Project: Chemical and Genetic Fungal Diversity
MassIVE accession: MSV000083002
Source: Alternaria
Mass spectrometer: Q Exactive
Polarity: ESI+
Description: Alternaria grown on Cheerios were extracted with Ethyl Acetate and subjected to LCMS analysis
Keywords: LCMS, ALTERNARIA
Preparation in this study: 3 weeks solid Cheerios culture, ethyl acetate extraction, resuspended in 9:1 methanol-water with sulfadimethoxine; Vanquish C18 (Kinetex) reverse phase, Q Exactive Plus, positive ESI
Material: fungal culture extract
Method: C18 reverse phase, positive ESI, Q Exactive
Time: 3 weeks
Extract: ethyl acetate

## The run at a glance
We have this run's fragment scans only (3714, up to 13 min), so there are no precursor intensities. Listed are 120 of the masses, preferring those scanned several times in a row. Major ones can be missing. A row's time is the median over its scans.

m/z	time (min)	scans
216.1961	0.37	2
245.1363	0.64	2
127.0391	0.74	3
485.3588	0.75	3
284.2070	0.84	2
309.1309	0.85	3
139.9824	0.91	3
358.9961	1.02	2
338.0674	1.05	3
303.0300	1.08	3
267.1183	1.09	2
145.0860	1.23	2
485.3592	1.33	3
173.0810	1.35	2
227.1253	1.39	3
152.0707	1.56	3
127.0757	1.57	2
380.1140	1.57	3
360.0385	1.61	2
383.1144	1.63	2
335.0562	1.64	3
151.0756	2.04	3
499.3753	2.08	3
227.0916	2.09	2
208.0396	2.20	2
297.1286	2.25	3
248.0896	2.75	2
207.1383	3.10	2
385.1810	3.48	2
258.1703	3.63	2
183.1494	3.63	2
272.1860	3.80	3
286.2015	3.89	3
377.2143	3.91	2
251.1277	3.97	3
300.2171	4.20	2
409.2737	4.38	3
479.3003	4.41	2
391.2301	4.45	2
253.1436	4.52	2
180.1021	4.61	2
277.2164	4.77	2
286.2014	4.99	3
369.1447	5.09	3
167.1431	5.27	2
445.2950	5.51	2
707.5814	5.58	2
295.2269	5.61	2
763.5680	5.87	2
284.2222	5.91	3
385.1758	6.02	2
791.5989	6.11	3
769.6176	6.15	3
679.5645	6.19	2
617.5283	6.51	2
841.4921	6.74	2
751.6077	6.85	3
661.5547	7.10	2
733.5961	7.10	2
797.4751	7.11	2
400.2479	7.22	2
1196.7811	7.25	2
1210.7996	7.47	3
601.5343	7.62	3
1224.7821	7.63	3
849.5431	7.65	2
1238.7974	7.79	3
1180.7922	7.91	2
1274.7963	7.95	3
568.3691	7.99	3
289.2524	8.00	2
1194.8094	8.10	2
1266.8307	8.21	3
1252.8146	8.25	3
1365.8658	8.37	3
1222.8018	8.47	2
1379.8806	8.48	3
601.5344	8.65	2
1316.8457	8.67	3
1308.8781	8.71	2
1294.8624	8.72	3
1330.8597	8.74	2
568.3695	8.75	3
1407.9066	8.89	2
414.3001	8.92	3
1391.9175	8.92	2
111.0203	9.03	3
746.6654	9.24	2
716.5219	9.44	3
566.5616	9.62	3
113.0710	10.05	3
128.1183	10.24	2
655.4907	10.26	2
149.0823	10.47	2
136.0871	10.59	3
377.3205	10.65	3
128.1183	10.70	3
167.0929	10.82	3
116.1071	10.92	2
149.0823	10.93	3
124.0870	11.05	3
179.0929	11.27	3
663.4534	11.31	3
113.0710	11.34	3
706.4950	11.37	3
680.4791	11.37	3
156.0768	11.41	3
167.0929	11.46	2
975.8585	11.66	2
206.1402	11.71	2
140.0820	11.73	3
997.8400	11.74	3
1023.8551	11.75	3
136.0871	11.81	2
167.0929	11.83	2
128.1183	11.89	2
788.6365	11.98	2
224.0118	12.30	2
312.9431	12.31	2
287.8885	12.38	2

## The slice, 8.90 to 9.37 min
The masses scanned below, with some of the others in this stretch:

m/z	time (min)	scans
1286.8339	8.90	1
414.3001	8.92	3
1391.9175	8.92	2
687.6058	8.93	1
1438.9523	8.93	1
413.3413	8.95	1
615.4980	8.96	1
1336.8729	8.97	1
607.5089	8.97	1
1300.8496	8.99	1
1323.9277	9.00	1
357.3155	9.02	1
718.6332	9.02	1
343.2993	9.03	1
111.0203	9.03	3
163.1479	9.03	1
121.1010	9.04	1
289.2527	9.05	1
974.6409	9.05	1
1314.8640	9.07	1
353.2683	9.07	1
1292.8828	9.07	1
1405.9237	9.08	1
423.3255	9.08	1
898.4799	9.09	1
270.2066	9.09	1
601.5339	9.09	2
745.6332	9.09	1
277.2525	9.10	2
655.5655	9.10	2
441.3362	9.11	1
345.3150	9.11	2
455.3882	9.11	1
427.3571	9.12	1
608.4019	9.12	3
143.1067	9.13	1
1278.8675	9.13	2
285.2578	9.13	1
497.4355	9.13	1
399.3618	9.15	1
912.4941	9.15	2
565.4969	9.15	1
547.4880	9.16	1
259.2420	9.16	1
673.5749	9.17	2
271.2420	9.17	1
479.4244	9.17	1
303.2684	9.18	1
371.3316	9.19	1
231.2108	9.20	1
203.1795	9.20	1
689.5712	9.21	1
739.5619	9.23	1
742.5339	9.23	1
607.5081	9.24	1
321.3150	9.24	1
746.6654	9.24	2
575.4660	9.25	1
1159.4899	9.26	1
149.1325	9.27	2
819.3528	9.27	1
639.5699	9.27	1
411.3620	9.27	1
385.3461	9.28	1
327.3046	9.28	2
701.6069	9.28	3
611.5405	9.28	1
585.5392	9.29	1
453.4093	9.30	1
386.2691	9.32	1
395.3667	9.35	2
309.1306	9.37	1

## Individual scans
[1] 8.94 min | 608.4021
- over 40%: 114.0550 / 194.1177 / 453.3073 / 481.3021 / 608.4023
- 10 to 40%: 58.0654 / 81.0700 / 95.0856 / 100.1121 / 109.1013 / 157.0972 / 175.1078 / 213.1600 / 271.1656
C31H54N5O7+; most likely C31H53N5O7 as [M+H]+. No structure assigned. Estimated probability 0.97. Likely class: Peptidomimetics.
Fragment ions: m/z 608.4023 C31H54N5O7+ precursor; m/z 481.3021 C24H41N4O6+ (C7H13NO lost); m/z 453.3073 C23H41N4O5+ (C8H13NO2 lost); m/z 271.1656 C13H23N2O4+; m/z 213.1600 C11H21N2O2+; m/z 194.1177 C11H16NO2+; m/z 175.1078 C7H15N2O3+; m/z 157.0972 C7H13N2O2+; m/z 114.0550 C5H8NO2+; m/z 109.1013 C8H13+; m/z 100.1121 C6H14N+; m/z 95.0856 C7H11+; m/z 81.0700 C6H9+; m/z 58.0654 C3H8N+
Chance of each structure for C31H53N5O7 [M+H]+: 0.07 CCC(C)C1NC(=O)C2CCCN2C(=O)C(C(C)CC)OC(=O)CCNC(=O)C(C)N(C)C(=O)C(C(C)CC)N(C)C1=O; 0.06 CCC(C)C1N=C(O)C2CCCN2C(=O)C(CC(C)C)OC(=O)CCN=C(O)C(C)N(C)C(=O)C(C(C)CC)N(C)C1=O; 0.87 none of these

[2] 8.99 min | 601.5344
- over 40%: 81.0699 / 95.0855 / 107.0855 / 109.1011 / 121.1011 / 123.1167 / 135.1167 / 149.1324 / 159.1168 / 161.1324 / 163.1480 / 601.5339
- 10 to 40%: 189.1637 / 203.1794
Formula candidates: C43H69O+, score 0.88. Top candidate: [M+H]+ of C43H68O. If C43H69O+: assigned product ions: 203.1794 C15H23+, 189.1637 C14H21+, 163.1480 C12H19+, 161.1324 C12H17+, 159.1168 C12H15+, 149.1324 C11H17+, 109.1011 C8H13+, 107.0855 C8H11+, 95.0855 C7H11+, 81.0699 C6H9+.

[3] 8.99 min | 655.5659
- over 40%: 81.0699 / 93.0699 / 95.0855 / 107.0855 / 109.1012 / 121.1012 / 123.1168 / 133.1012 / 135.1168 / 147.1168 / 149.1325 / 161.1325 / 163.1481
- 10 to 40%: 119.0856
Low-mass fragments fit 163.1481 C12H19+, 161.1325 C12H17+, 149.1325 C11H17+, 119.0856 C9H11+, 109.1012 C8H13+, 107.0855 C8H11+, 95.0855 C7H11+, 93.0699 C7H9+, 81.0699 C6H9+.

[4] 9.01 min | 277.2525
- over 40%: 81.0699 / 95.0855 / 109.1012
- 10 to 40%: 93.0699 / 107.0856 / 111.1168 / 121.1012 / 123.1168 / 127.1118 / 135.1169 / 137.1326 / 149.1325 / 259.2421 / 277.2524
Composition C19H33O+; not identified further. Estimated probability 1.00.
Fragment ions: m/z 277.2524 C19H33O+ precursor; m/z 259.2421 C19H31+ (H2O lost); m/z 149.1325 C11H17+ (C8H16O lost); m/z 137.1326 C10H17+ (C9H16O lost); m/z 127.1118 C8H15O+ (C11H18 lost); m/z 111.1168 C8H15+ (C11H18O lost); m/z 109.1012 C8H13+ (C11H20O lost); m/z 107.0856 C8H11+ (C11H22O lost); m/z 95.0855 C7H11+ (C12H22O lost); m/z 93.0699 C7H9+ (C12H24O lost); m/z 81.0699 C6H9+ (C13H24O lost)

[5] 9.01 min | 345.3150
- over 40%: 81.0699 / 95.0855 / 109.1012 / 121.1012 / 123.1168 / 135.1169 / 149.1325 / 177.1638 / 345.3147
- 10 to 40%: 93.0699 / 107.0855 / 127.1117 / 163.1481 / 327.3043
Composition C24H41O+; not identified further. Estimated probability 0.97.
Fragment ions: m/z 345.3147 C24H41O+ precursor; m/z 327.3043 C24H39+ (H2O lost); m/z 177.1638 C13H21+ (C11H20O lost); m/z 163.1481 C12H19+ (C12H22O lost); m/z 149.1325 C11H17+ (C13H24O lost); m/z 127.1117 C8H15O+; m/z 109.1012 C8H13+; m/z 107.0855 C8H11+; m/z 95.0855 C7H11+; m/z 93.0699 C7H9+; m/z 81.0699 C6H9+

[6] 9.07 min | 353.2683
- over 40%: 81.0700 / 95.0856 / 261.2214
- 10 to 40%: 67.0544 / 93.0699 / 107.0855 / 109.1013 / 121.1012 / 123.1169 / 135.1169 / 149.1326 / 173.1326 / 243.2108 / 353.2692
Composition C21H37O4+; not identified further. Estimated probability 1.00. Likely class: Fatty Acyls.
Fragment ions: m/z 353.2692 C21H37O4+ precursor; m/z 261.2214 C18H29O+ (C3H8O3 lost); m/z 243.2108 C18H27+; m/z 173.1326 C13H17+; m/z 149.1326 C11H17+; m/z 109.1013 C8H13+; m/z 107.0855 C8H11+; m/z 95.0856 C7H11+; m/z 93.0699 C7H9+; m/z 81.0700 C6H9+; m/z 67.0544 C5H7+

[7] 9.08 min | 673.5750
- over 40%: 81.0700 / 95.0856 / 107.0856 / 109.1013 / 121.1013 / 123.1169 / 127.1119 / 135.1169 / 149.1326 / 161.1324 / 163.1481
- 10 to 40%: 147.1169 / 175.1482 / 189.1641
Ion formula probably C41H78NaO5+.
Fragment ions: m/z 189.1641 C14H21+; m/z 175.1482 C13H19+; m/z 163.1481 C12H19+; m/z 161.1324 C12H17+; m/z 149.1326 C11H17+; m/z 127.1119 C8H15O+; m/z 109.1013 C8H13+; m/z 107.0856 C8H11+; m/z 95.0856 C7H11+; m/z 81.0700 C6H9+

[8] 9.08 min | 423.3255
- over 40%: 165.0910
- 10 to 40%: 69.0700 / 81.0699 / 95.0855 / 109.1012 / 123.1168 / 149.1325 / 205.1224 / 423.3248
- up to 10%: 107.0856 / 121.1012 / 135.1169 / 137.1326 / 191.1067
Composition C29H43O2+; not identified further. Estimated probability 1.00. Likely class: Prenol lipids.
Fragment ions: m/z 423.3248 C29H43O2+ precursor; m/z 205.1224 C13H17O2+; m/z 191.1067 C12H15O2+; m/z 165.0910 C10H13O2+; m/z 149.1325 C11H17+; m/z 137.1326 C10H17+; m/z 109.1012 C8H13+; m/z 107.0856 C8H11+; m/z 95.0855 C7H11+; m/z 81.0699 C6H9+; m/z 69.0700 C5H9+

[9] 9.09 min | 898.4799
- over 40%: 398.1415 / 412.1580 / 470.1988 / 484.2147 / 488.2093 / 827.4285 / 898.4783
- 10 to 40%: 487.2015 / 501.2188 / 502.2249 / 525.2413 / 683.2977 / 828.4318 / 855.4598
No annotation.

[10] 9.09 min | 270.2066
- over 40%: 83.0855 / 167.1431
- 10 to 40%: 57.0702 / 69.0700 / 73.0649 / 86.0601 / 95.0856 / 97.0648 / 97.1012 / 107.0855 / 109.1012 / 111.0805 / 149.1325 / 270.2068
Composition C15H28NO3+; not identified further. Estimated probability 0.96.
Fragment ions: m/z 270.2068 C15H28NO3+ precursor; m/z 167.1431 C11H19O+ (C4H9NO2 lost); m/z 149.1325 C11H17+ (C4H11NO3 lost); m/z 111.0805 C7H11O+ (C8H17NO2 lost); m/z 109.1012 C8H13+ (C7H15NO3 lost); m/z 107.0855 C8H11+ (C7H17NO3 lost); m/z 97.1012 C7H13+ (C8H15NO3 lost); m/z 97.0648 C6H9O+ (C9H19NO2 lost); m/z 95.0856 C7H11+ (C8H17NO3 lost); m/z 86.0601 C4H8NO+ (C11H20O2 lost); m/z 83.0855 C6H11+ (C9H17NO3 lost); m/z 73.0649 C4H9O+ (C11H19NO2 lost); m/z 69.0700 C5H9+; m/z 57.0702 C4H9+

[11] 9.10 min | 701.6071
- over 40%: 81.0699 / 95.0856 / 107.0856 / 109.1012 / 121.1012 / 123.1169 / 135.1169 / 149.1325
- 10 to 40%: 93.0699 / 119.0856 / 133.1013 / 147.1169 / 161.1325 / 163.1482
Formula candidates: C45H81O5+, score 0.82. Top candidate: [M+H]+ of C45H80O5. If C45H81O5+: peaks explained: 163.1482 C12H19+, 161.1325 C12H17+, 149.1325 C11H17+, 119.0856 C9H11+, 109.1012 C8H13+, 107.0856 C8H11+, 95.0856 C7H11+, 93.0699 C7H9+, 81.0699 C6H9+. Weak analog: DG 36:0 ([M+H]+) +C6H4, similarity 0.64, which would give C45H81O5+.

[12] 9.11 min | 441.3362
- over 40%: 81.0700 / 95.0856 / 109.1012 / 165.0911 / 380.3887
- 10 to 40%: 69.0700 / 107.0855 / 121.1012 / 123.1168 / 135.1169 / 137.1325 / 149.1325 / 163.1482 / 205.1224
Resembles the [M+H]+ spectrum of Alpha-Boswellic acid (CC1(C)CCC2(C)CCC3(C)C(=CCC4C5(C)CCC(O)C(C)(C(=O)O)C5CCC43C)C2C1, m/z 457.3676); the precursor differs by -CH4. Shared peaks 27, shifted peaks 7. Formula C29H44O3, [M+H]+. Treat the relationship as a lead only.
Fragment ions: m/z 205.1224 C13H17O2+; m/z 163.1482 C12H19+; m/z 149.1325 C11H17+; m/z 137.1325 C10H17+; m/z 109.1012 C8H13+; m/z 107.0855 C8H11+; m/z 95.0856 C7H11+; m/z 81.0700 C6H9+; m/z 69.0700 C5H9+

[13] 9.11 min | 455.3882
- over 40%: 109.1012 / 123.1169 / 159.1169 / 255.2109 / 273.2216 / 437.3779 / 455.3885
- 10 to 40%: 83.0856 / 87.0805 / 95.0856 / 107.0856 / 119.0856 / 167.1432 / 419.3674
Composition C31H51O2+; not identified further. Estimated probability 1.00.
Fragment ions: m/z 455.3885 C31H51O2+ precursor; m/z 437.3779 C31H49O+ (H2O lost); m/z 419.3674 C31H47+ (2 H2O lost); m/z 273.2216 C19H29O+ (C12H22O lost); m/z 255.2109 C19H27+; m/z 167.1432 C11H19O+; m/z 159.1169 C12H15+; m/z 119.0856 C9H11+; m/z 109.1012 C8H13+; m/z 107.0856 C8H11+; m/z 95.0856 C7H11+; m/z 87.0805 C5H11O+; m/z 83.0856 C6H11+

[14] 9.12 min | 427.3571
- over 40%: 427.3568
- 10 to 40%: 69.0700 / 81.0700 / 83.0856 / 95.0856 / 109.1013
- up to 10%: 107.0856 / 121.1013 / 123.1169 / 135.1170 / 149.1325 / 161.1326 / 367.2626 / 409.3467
C29H47O2+; most likely C29H46O2 as [M+H]+. No structure assigned. Estimated probability 0.91. Likely class: Steroids and steroid derivatives.
Fragment ions: m/z 427.3568 C29H47O2+ precursor; m/z 409.3467 C29H45O+ (H2O lost); m/z 161.1326 C12H17+; m/z 149.1325 C11H17+; m/z 109.1013 C8H13+; m/z 107.0856 C8H11+; m/z 95.0856 C7H11+; m/z 83.0856 C6H11+; m/z 81.0700 C6H9+; m/z 69.0700 C5H9+
Chance of each structure for C29H46O2 [M+H]+: 0.10 6-Hydroxystigmasta-4,22-dien-3-one, CCC(C=CC(C)C1CCC2C3CC(O)C4=CC(=O)CCC4(C)C3CCC12C)C(C)C; 0.10 7-Oxostigmasterol, CCC(C=CC(C)C1CCC2C3C(=O)C=C4CC(O)CCC4(C)C3CCC12C)C(C)C; 0.07 CCC(C=CC(C)C1CCC2C3CC(=O)C4CC5OC5CC4(C)C3CCC12C)C(C)C; 0.04 CCC(C=CC(C)C1CCC2C3CC=C4CC(O)CC(=O)C4(C)C3CCC12C)C(C)C; 0.69 none of these

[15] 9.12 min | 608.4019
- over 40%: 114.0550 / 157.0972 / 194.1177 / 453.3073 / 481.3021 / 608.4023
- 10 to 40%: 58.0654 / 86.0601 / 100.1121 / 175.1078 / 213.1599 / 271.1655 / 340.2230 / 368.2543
C31H54N5O7+; most likely C31H53N5O7 as [M+H]+. No structure assigned. Estimated probability 1.00. Likely class: Peptidomimetics.
Fragment ions: m/z 608.4023 C31H54N5O7+ precursor; m/z 481.3021 C24H41N4O6+ (C7H13NO lost); m/z 453.3073 C23H41N4O5+ (C8H13NO2 lost); m/z 368.2543 C19H34N3O4+; m/z 340.2230 C17H30N3O4+; m/z 271.1655 C13H23N2O4+; m/z 213.1599 C11H21N2O2+; m/z 194.1177 C11H16NO2+; m/z 175.1078 C7H15N2O3+; m/z 157.0972 C7H13N2O2+; m/z 114.0550 C5H8NO2+; m/z 100.1121 C6H14N+; m/z 86.0601 C4H8NO+; m/z 58.0654 C3H8N+
Chance of each structure for C31H53N5O7 [M+H]+: 0.07 CCC(C)C1NC(=O)C2CCCN2C(=O)C(C(C)CC)OC(=O)CCNC(=O)C(C)N(C)C(=O)C(C(C)CC)N(C)C1=O; 0.06 CCC(C)C1N=C(O)C2CCCN2C(=O)C(CC(C)C)OC(=O)CCN=C(O)C(C)N(C)C(=O)C(C(C)CC)N(C)C1=O; 0.87 none of these

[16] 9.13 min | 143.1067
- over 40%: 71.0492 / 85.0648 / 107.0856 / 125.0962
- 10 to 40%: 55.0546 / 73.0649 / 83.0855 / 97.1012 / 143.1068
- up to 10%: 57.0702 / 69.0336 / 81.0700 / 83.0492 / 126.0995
C8H15O2+; most likely C8H14O2 as [M+H]+. No structure assigned. Estimated probability 0.89.
Fragment ions: m/z 143.1068 C8H15O2+ precursor; m/z 125.0962 C8H13O+ (H2O lost); m/z 107.0856 C8H11+ (2 H2O lost); m/z 97.1012 C7H13+ (CH2O2 lost); m/z 85.0648 C5H9O+ (C3H6O lost); m/z 83.0855 C6H11+ (C2H4O2 lost); m/z 83.0492 C5H7O+ (C3H8O lost); m/z 81.0700 C6H9+ (C2H6O2 lost); m/z 73.0649 C4H9O+ (C4H6O lost); m/z 71.0492 C4H7O+ (C4H8O lost); m/z 69.0336 C4H5O+ (C4H10O lost); m/z 57.0702 C4H9+ (C4H6O2 lost); m/z 55.0546 C4H7+ (C4H8O2 lost)

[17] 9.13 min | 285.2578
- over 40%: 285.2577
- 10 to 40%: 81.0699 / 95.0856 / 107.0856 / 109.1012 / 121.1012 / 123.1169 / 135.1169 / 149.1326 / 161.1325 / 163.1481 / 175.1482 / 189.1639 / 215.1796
Composition C21H33+; not identified further. Estimated probability 1.00.
Fragment ions: m/z 285.2577 C21H33+ precursor; m/z 215.1796 C16H23+ (C5H10 lost); m/z 189.1639 C14H21+ (C7H12 lost); m/z 175.1482 C13H19+ (C8H14 lost); m/z 163.1481 C12H19+ (C9H14 lost); m/z 161.1325 C12H17+ (C9H16 lost); m/z 149.1326 C11H17+ (C10H16 lost); m/z 109.1012 C8H13+ (C13H20 lost); m/z 107.0856 C8H11+ (C13H22 lost); m/z 95.0856 C7H11+ (C14H22 lost); m/z 81.0699 C6H9+

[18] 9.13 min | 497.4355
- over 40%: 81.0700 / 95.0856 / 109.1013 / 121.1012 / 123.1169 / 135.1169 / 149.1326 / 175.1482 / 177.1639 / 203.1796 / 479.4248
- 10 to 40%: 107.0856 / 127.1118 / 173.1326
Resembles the [M+H-H2O]+ spectrum of Panaxadiol (CC1(C)CCCC(C)(C2CCC3(C)C2C(O)CC2C4(C)CCC(O)C(C)(C)C4CCC23C)O1, m/z 443.3884); the precursor differs by +C4H6. 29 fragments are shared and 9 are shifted. That gives C34H57O2+. The link is tentative.
Fragment ions: m/z 479.4248 C34H55O+ (H2O lost); m/z 203.1796 C15H23+; m/z 177.1639 C13H21+; m/z 175.1482 C13H19+; m/z 173.1326 C13H17+; m/z 149.1326 C11H17+; m/z 127.1118 C8H15O+; m/z 109.1013 C8H13+; m/z 107.0856 C8H11+; m/z 95.0856 C7H11+; m/z 81.0700 C6H9+

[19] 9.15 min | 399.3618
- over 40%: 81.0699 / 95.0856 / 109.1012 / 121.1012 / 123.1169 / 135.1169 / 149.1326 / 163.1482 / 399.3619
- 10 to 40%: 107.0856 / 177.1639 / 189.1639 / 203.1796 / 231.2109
Composition C28H47O+; not identified further. Estimated probability 1.00.
Fragment ions: m/z 399.3619 C28H47O+ precursor; m/z 231.2109 C17H27+ (C11H20O lost); m/z 203.1796 C15H23+ (C13H24O lost); m/z 189.1639 C14H21+; m/z 177.1639 C13H21+; m/z 163.1482 C12H19+; m/z 149.1326 C11H17+; m/z 109.1012 C8H13+; m/z 107.0856 C8H11+; m/z 95.0856 C7H11+; m/z 81.0699 C6H9+

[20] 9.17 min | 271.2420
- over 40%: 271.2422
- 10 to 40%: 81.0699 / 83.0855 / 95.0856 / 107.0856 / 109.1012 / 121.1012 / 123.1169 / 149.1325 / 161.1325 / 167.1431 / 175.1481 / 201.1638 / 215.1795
Composition C20H31+; not identified further. Estimated probability 1.00.
Fragment ions: m/z 271.2422 C20H31+ precursor; m/z 215.1795 C16H23+ (C4H8 lost); m/z 201.1638 C15H21+ (C5H10 lost); m/z 175.1481 C13H19+ (C7H12 lost); m/z 161.1325 C12H17+ (C8H14 lost); m/z 149.1325 C11H17+ (C9H14 lost); m/z 109.1012 C8H13+ (C12H18 lost); m/z 107.0856 C8H11+ (C12H20 lost); m/z 95.0856 C7H11+ (C13H20 lost); m/z 83.0855 C6H11+ (C14H20 lost); m/z 81.0699 C6H9+ (C14H22 lost)

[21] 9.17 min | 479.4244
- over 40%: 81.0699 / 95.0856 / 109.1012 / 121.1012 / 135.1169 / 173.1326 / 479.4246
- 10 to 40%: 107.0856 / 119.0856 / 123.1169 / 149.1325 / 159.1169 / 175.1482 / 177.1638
Composition C34H55O+; not identified further. Another ion of the same compound would help confirm this. Estimated probability 0.93.
Fragment ions: m/z 479.4246 C34H55O+ precursor; m/z 177.1638 C13H21+; m/z 175.1482 C13H19+; m/z 173.1326 C13H17+; m/z 159.1169 C12H15+; m/z 149.1325 C11H17+; m/z 119.0856 C9H11+; m/z 109.1012 C8H13+; m/z 107.0856 C8H11+; m/z 95.0856 C7H11+; m/z 81.0699 C6H9+

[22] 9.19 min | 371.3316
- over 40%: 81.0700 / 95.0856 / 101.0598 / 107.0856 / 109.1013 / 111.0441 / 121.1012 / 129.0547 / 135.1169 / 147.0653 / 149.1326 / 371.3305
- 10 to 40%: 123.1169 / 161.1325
Composition C26H43O+; not identified further. Estimated probability 0.99.
Fragment ions: m/z 371.3305 C26H43O+ precursor; m/z 161.1325 C12H17+; m/z 149.1326 C11H17+; m/z 109.1013 C8H13+; m/z 107.0856 C8H11+; m/z 95.0856 C7H11+; m/z 81.0700 C6H9+

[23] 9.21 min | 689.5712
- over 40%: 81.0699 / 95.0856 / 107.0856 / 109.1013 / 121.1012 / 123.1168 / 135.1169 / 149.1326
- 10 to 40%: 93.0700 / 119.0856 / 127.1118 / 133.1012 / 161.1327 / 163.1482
Formula candidates: C43H77O6+, score 0.89. Top candidate: [M+H]+ of C43H76O6. If C43H77O6+: fragments: 163.1482 C12H19+, 161.1327 C12H17+, 149.1326 C11H17+, 127.1118 C8H15O+, 119.0856 C9H11+, 109.1013 C8H13+, 107.0856 C8H11+, 95.0856 C7H11+, 93.0700 C7H9+, 81.0699 C6H9+.

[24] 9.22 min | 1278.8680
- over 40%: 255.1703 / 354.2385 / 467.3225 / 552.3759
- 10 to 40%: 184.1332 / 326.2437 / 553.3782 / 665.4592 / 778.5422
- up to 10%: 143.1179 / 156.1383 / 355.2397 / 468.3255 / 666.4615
Low-mass fragments fit 156.1383 C9H18NO+, 143.1179 C7H15N2O+.

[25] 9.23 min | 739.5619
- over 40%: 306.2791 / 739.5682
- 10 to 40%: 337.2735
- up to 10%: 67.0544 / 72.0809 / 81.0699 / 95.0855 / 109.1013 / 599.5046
Low-mass fragments fit 109.1013 C8H13+, 95.0855 C7H11+, 81.0699 C6H9+. Formula candidates: C45H75N2O6+, score 0.21.

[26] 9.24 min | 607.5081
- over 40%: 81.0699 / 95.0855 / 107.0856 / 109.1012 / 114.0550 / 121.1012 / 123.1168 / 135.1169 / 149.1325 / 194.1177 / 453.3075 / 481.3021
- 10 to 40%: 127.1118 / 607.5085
Low-mass fragments fit 149.1325 C11H17+, 127.1118 C8H15O+, 114.0550 C5H8NO2+, 109.1012 C8H13+, 107.0856 C8H11+, 95.0855 C7H11+, 81.0699 C6H9+. Formula candidates: C33H71N2O5S+, score 0.49.

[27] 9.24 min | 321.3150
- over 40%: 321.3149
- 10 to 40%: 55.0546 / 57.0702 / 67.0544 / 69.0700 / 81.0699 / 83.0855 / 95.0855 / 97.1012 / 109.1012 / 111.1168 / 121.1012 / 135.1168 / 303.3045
Composition C22H41O+; not identified further. Estimated probability 1.00. Likely class: Fatty Acyls.
Fragment ions: m/z 321.3149 C22H41O+ precursor; m/z 303.3045 C22H39+ (H2O lost); m/z 111.1168 C8H15+; m/z 109.1012 C8H13+; m/z 97.1012 C7H13+; m/z 95.0855 C7H11+; m/z 83.0855 C6H11+; m/z 81.0699 C6H9+; m/z 69.0700 C5H9+; m/z 67.0544 C5H7+; m/z 57.0702 C4H9+; m/z 55.0546 C4H7+

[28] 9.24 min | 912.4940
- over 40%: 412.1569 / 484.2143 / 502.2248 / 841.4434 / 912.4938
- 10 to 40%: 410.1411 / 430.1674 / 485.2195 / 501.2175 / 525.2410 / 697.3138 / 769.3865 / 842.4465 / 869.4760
Not annotated.

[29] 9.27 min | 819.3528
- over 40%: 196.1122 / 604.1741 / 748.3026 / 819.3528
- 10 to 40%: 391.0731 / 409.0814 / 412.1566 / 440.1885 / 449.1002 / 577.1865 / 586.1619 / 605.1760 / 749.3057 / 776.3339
Unassigned.

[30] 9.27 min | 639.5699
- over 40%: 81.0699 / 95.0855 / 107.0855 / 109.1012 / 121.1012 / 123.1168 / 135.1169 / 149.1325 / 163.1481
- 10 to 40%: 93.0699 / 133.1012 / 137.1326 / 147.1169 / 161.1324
Low-mass fragments fit 163.1481 C12H19+, 161.1324 C12H17+, 149.1325 C11H17+, 137.1326 C10H17+, 109.1012 C8H13+, 107.0855 C8H11+, 95.0855 C7H11+, 93.0699 C7H9+, 81.0699 C6H9+.

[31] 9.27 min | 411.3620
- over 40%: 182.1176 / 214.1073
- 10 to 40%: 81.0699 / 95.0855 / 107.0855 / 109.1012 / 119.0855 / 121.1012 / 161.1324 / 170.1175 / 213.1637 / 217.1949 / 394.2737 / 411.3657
Ion formula probably C29H47O+. Another ion of the same compound would help confirm this.

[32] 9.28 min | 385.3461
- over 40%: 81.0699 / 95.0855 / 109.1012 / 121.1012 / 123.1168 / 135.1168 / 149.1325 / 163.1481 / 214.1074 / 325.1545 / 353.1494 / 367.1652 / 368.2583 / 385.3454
Composition C27H45O+; not identified further. Estimated probability 1.00.
Fragment ions: m/z 385.3454 C27H45O+ precursor; m/z 163.1481 C12H19+; m/z 149.1325 C11H17+; m/z 109.1012 C8H13+; m/z 95.0855 C7H11+; m/z 81.0699 C6H9+

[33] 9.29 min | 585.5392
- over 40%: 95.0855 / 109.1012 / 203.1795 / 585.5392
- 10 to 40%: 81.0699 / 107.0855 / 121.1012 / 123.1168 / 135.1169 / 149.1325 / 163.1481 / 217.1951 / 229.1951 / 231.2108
Formula candidates: C43H69+, score 0.83. If C43H69+: fragment formulas: 231.2108 C17H27+, 229.1951 C17H25+, 217.1951 C16H25+, 203.1795 C15H23+, 163.1481 C12H19+, 149.1325 C11H17+, 109.1012 C8H13+, 107.0855 C8H11+, 95.0855 C7H11+, 81.0699 C6H9+.

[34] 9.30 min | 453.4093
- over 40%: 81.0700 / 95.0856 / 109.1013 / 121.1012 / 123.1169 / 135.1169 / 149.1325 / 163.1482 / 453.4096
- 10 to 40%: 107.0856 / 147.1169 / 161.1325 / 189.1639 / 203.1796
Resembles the [M+H-2H2O]+ spectrum of Protopanaxadiol (CC(C)=CCCC(C)(O)C1CCC2(C)C1C(O)CC1C3(C)CCC(O)C(C)(C)C3CCC12C, m/z 425.3778); the precursor differs by +C2H4. 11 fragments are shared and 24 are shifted. That gives C32H53O+. The formula is firmer than the structure.
Fragment ions: m/z 453.4096 C32H53O+ precursor; m/z 203.1796 C15H23+; m/z 189.1639 C14H21+; m/z 163.1482 C12H19+; m/z 161.1325 C12H17+; m/z 149.1325 C11H17+; m/z 109.1013 C8H13+; m/z 107.0856 C8H11+; m/z 95.0856 C7H11+; m/z 81.0700 C6H9+

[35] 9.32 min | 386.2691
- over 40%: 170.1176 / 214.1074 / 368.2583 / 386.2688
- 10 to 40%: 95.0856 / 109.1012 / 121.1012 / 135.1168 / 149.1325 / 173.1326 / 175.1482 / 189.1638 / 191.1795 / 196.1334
C24H36NO3+; most likely C24H35NO3 as [M+H]+. No structure assigned. Estimated probability 0.89.
Fragment ions: m/z 386.2688 C24H36NO3+ precursor; m/z 368.2583 C24H34NO2+ (H2O lost); m/z 196.1334 C11H18NO2+ (C13H18O lost); m/z 191.1795 C14H23+ (C10H13NO3 lost); m/z 189.1638 C14H21+ (C10H15NO3 lost); m/z 175.1482 C13H19+; m/z 173.1326 C13H17+; m/z 170.1176 C9H16NO2+; m/z 149.1325 C11H17+; m/z 109.1012 C8H13+; m/z 95.0856 C7H11+

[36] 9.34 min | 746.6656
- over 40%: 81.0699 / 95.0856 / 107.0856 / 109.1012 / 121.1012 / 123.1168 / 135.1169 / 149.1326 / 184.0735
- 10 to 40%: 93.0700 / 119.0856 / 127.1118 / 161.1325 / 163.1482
Formula candidates: C47H88NO5+, score 0.88. If C47H88NO5+: assigned ions: 163.1482 C12H19+, 161.1325 C12H17+, 149.1326 C11H17+, 127.1118 C8H15O+, 119.0856 C9H11+, 109.1012 C8H13+, 107.0856 C8H11+, 95.0856 C7H11+, 93.0700 C7H9+, 81.0699 C6H9+.

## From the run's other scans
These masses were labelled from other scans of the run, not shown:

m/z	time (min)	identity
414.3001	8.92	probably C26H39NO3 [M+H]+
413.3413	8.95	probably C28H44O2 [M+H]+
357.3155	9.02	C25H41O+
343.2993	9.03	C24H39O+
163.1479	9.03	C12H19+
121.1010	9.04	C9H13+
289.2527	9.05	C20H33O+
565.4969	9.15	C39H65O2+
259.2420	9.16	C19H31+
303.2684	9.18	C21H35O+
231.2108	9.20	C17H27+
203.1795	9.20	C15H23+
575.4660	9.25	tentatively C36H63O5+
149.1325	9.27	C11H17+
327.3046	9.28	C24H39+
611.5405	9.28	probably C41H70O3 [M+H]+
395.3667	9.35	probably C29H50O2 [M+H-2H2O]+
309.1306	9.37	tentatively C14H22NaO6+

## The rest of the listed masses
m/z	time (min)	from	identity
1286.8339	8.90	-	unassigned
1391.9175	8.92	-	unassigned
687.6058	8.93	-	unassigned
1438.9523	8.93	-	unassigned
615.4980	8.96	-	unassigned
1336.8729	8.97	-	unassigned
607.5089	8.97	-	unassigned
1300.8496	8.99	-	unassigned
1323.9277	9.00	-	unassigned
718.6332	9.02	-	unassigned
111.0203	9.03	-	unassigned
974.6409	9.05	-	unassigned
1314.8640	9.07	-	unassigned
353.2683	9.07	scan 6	C21H37O4+
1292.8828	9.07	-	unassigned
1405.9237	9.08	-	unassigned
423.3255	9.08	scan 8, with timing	probably [M+H-H2O]+ of the molecule that gives 441.3362 (C29H44O3)
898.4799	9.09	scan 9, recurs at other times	unassigned (perhaps background, or a peak's tail)
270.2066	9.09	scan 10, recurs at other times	C15H28NO3+ (perhaps background, or a peak's tail)
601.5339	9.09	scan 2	unassigned
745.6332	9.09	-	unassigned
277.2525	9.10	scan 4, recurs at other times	C19H33O+ (perhaps background, or a peak's tail)
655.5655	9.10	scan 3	unassigned
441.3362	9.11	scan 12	probably C29H44O3 [M+H]+
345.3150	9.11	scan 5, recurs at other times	C24H41O+ (perhaps background, or a peak's tail)
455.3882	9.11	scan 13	C31H51O2+
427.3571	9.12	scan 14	probably C29H46O2 [M+H]+
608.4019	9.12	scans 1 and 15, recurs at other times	probably C31H53N5O7 [M+H]+ (perhaps background, or a peak's tail)
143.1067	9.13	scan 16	probably C8H14O2 [M+H]+
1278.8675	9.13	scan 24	unassigned
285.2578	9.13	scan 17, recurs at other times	C21H33+ (perhaps background, or a peak's tail)
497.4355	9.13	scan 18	C34H57O2+
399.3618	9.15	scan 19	C28H47O+
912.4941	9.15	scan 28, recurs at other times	unassigned (perhaps background, or a peak's tail)
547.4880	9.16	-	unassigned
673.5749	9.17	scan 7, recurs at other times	tentatively C41H78NaO5+ (perhaps background, or a peak's tail)
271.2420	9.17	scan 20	C20H31+
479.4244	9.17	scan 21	probably C34H55O+
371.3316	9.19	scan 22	C26H43O+
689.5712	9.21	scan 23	unassigned
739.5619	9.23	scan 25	unassigned
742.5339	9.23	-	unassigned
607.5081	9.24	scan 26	unassigned
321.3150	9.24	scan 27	C22H41O+
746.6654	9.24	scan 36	unassigned
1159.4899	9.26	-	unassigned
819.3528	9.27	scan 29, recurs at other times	unassigned (perhaps background, or a peak's tail)
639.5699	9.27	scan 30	unassigned
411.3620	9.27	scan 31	tentatively C29H47O+
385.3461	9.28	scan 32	C27H45O+
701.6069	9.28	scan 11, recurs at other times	unassigned (perhaps background, or a peak's tail)
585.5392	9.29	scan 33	unassigned
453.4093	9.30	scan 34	C32H53O+
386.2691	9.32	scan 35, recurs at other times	probably C24H35NO3 [M+H]+ (perhaps background, or a peak's tail)

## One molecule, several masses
- At 9.11 min, 2 masses probably come from one molecule, C29H44O3: 441.3362 [M+H]+ and 423.3255 [M+H-H2O]+.